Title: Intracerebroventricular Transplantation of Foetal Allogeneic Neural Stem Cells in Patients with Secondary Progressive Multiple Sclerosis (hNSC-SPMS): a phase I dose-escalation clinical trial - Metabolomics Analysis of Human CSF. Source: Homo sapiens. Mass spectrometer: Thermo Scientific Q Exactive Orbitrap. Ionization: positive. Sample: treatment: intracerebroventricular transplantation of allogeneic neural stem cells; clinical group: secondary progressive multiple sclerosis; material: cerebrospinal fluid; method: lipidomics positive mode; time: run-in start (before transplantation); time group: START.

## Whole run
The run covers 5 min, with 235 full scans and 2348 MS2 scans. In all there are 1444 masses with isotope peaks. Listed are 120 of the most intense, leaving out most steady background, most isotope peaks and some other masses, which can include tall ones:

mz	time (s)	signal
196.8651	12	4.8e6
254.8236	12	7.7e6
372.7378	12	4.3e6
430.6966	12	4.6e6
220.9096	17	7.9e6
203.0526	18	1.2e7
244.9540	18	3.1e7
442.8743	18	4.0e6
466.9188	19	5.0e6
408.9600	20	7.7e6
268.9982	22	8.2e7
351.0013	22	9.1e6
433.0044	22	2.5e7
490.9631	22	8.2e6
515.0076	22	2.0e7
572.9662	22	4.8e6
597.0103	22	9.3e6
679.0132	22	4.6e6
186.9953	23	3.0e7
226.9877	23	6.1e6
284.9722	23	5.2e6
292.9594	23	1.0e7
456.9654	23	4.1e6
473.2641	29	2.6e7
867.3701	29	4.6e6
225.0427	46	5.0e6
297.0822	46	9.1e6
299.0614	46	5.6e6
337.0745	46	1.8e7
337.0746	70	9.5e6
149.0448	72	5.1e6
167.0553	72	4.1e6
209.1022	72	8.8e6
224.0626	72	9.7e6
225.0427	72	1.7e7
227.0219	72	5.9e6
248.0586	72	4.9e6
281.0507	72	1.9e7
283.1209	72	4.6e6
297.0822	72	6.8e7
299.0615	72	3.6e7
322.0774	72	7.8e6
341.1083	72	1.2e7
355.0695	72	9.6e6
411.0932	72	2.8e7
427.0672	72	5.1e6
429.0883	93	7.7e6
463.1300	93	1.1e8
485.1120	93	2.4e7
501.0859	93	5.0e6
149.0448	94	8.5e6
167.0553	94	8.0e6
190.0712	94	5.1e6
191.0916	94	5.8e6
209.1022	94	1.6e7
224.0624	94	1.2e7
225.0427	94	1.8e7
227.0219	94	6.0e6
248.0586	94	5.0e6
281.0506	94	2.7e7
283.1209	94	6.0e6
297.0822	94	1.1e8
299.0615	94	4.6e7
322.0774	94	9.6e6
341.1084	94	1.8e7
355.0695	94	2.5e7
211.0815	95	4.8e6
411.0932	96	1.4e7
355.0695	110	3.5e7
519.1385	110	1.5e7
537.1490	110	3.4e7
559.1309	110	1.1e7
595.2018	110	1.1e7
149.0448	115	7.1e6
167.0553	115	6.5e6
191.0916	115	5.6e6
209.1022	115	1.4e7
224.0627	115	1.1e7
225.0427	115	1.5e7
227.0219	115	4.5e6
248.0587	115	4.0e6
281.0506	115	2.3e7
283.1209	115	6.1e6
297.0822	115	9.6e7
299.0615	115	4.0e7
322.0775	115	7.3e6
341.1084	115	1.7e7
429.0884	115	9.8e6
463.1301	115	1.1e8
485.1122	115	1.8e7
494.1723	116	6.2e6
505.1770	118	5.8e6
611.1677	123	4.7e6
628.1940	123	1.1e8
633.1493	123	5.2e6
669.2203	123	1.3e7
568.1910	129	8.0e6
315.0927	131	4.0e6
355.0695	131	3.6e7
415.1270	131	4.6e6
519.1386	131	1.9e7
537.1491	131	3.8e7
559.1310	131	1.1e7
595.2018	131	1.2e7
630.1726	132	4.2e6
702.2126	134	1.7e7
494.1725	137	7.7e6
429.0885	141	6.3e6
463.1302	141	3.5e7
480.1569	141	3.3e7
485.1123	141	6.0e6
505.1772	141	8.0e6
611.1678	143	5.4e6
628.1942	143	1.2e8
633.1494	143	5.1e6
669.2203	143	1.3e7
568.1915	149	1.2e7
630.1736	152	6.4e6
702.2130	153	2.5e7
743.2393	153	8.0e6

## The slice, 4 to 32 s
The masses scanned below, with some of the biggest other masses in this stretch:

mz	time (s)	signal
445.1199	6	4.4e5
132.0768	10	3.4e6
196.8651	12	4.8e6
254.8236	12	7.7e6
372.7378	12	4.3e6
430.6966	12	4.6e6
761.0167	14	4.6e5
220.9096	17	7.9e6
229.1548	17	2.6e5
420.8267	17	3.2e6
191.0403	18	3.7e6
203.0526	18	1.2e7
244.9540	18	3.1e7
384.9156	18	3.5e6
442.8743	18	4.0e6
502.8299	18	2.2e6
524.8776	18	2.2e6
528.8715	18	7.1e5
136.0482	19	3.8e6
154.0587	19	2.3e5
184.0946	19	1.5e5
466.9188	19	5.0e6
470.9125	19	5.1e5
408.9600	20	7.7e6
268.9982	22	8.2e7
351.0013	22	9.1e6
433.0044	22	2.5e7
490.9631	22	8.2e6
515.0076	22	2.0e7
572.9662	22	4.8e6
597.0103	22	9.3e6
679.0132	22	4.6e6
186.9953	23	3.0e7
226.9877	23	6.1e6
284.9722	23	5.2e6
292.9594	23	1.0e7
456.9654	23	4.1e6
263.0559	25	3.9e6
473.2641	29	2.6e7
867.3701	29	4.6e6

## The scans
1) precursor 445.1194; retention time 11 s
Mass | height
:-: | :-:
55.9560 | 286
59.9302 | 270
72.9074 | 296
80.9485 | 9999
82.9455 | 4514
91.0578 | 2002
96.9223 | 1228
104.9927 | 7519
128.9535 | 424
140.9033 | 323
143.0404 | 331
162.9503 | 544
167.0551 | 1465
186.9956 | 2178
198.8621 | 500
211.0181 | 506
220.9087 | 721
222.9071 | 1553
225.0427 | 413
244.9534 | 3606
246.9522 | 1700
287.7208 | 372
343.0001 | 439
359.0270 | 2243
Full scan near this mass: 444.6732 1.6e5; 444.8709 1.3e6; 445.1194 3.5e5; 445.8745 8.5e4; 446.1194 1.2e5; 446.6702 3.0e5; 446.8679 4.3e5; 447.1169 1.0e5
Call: Tentative composition C20H26KN2O5S+. This scan alone may not settle the call. Much of the strong signal is not assigned to this ion. The spectrum may be mixed.

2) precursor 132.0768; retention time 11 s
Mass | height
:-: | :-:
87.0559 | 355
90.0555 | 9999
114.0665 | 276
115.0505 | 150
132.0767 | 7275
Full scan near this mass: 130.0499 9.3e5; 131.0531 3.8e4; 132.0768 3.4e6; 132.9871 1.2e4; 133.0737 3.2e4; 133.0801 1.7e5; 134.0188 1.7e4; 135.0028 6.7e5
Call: [M+H]+ of C4H9N3O2, probably Creatine, CN(CC(=O)O)C(=N)N. Class: Carboxylic acids and derivatives.
Annotated peaks:
- 132.0767 C4H10N3O2+ precursor
- 90.0555 C3H8NO2+
Possible structures for C4H9N3O2 [M+H]+ (probability):
- 0.86 Creatine, CN(CC(=O)O)C(=N)N
- 0.14 something else

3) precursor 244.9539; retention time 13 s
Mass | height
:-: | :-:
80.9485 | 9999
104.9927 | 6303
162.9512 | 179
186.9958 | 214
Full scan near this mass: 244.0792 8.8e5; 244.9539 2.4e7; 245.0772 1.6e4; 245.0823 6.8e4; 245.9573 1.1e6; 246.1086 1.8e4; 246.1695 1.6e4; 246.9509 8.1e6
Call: Reads as inorganic or metal-containing ion.

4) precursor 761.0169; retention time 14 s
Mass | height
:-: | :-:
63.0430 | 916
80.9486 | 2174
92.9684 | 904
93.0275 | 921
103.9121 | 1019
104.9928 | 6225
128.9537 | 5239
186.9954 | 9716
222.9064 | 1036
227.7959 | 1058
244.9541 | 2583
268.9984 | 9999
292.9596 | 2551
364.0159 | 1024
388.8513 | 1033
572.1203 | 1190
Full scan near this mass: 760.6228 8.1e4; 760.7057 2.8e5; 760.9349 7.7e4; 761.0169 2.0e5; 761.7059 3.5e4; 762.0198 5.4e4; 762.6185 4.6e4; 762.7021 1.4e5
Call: Reads as salt cluster ion (C18H27O18Na10+). The spectrum may be mixed.

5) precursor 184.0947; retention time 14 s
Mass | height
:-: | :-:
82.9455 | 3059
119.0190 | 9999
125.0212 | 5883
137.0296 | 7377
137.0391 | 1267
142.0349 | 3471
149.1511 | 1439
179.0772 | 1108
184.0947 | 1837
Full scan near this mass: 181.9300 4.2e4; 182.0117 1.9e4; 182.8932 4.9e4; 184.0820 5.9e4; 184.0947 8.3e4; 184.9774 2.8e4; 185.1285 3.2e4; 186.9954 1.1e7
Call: The ion is C7H15NNaO3+. Much of the strong signal is not assigned to this ion.

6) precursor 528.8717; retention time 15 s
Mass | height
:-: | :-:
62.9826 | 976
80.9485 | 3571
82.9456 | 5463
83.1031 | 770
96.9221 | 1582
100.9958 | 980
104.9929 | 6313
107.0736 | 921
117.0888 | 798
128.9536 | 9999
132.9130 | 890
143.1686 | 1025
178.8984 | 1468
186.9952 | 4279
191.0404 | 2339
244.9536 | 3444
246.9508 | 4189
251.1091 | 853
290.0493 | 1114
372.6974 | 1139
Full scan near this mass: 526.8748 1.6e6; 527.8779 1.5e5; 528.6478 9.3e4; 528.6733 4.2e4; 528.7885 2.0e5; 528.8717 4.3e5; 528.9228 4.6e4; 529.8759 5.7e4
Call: Reads as inorganic or metal-containing ion. The spectrum may be mixed.

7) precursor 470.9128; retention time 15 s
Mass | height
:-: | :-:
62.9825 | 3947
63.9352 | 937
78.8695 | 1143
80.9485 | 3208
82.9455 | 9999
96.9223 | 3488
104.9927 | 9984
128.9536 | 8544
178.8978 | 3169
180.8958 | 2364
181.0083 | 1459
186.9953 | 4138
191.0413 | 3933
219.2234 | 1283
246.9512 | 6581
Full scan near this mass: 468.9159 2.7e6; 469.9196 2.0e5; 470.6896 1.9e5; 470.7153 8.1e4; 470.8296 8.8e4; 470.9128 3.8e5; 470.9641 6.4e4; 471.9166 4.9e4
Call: Reads as inorganic or metal-containing ion. The spectrum may be mixed.

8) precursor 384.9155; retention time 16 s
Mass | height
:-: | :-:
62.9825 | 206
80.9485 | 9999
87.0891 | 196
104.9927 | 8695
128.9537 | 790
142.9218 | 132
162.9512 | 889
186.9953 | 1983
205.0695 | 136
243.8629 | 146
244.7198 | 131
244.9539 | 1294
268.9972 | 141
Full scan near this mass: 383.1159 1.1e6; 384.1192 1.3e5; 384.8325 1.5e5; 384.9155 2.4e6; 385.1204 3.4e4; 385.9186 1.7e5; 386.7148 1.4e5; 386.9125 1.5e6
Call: Reads as salt cluster ion (C6H9O6Cl2Na6+).

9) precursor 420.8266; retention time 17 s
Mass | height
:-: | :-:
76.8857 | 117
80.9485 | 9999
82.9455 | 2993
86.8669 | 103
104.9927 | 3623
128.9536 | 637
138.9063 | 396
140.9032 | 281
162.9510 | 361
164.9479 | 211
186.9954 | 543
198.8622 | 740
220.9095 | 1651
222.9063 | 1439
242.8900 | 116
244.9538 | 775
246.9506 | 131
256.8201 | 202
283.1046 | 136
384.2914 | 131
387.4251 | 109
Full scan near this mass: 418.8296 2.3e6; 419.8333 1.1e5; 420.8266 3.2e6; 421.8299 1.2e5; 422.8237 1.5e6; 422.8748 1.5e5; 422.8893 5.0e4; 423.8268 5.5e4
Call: Reads as inorganic or metal-containing ion.

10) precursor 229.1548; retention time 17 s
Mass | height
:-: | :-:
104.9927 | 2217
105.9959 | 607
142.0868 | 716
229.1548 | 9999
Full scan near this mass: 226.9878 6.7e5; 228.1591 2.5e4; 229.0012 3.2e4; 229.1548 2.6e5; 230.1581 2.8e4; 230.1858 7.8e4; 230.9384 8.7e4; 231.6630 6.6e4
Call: The ion is C11H21N2O3+. This scan alone may not settle the call.

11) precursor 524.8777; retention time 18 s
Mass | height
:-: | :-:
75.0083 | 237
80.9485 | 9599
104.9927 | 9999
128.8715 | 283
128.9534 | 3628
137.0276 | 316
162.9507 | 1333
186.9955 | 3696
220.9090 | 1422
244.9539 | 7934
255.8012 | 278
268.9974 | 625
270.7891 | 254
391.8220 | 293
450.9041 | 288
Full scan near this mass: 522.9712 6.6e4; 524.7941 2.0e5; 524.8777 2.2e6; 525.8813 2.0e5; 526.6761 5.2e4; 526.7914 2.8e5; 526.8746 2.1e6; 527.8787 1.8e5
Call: Reads as inorganic or metal-containing ion.

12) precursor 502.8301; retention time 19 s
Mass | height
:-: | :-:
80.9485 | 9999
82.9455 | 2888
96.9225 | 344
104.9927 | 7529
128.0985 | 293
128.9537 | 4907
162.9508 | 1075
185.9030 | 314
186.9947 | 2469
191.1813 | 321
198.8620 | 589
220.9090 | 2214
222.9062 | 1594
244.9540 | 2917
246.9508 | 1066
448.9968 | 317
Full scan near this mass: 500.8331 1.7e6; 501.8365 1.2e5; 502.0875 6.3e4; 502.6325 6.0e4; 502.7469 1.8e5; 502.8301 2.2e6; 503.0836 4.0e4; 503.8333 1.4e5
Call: Reads as inorganic or metal-containing ion.

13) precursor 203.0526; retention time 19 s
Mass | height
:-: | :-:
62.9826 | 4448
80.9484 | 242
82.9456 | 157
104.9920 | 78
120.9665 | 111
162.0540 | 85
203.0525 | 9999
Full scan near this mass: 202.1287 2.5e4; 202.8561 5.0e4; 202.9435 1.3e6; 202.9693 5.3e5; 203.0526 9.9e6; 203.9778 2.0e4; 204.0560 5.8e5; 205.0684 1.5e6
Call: Reads as inorganic or metal-containing ion.

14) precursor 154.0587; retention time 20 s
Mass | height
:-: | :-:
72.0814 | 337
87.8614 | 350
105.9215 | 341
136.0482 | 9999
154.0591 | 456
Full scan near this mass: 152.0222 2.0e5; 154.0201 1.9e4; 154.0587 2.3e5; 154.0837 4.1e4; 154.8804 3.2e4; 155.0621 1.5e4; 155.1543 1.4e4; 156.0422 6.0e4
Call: Ion C4H9N3NaO2+, likely [M+Na]+ of C4H9N3O2; structure open. Class: Carboxylic acids and derivatives.
Annotated peaks:
- 154.0591 C4H9N3NaO2+ precursor
- 136.0482 C4H7N3NaO+
Possible structures for C4H9N3O2 [M+Na]+ (probability):
- 0.37 Creatine, CN(CC(=O)O)C(=N)N
- 0.63 something else

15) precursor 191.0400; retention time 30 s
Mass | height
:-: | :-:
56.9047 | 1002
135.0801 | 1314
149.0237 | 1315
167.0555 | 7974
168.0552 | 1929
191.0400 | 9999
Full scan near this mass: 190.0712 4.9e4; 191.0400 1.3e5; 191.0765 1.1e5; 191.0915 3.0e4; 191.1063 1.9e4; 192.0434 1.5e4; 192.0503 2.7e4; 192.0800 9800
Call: Reads as siloxane background ion. The spectrum may be mixed.

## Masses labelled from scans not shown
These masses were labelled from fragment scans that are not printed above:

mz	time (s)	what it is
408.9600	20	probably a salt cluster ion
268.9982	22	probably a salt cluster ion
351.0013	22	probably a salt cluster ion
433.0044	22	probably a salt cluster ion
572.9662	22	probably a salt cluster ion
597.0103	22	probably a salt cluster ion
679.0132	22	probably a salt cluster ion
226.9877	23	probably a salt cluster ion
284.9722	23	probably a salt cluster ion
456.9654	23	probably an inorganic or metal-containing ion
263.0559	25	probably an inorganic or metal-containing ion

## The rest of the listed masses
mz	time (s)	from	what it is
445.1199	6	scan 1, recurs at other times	tentatively C20H26KN2O5S+ (the spectrum may be mixed) (perhaps background, or a peak's tail)
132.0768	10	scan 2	likely Creatine, C4H9N3O2 [M+H]+
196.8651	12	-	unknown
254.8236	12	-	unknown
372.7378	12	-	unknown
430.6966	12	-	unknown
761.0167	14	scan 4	probably a salt cluster ion
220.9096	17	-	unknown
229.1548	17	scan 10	probably C11H21N2O3+
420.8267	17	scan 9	probably an inorganic or metal-containing ion
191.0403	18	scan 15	probably a siloxane background ion
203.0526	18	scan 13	probably an inorganic or metal-containing ion
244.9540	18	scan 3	probably an inorganic or metal-containing ion
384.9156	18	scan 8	probably a salt cluster ion
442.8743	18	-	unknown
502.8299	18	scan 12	probably an inorganic or metal-containing ion
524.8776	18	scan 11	probably an inorganic or metal-containing ion
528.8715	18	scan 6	probably an inorganic or metal-containing ion
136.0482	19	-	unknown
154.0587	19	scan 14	probably C4H9N3O2 [M+Na]+
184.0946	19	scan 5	probably C7H15NNaO3+ (the spectrum may be mixed)
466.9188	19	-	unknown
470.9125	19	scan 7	probably an inorganic or metal-containing ion
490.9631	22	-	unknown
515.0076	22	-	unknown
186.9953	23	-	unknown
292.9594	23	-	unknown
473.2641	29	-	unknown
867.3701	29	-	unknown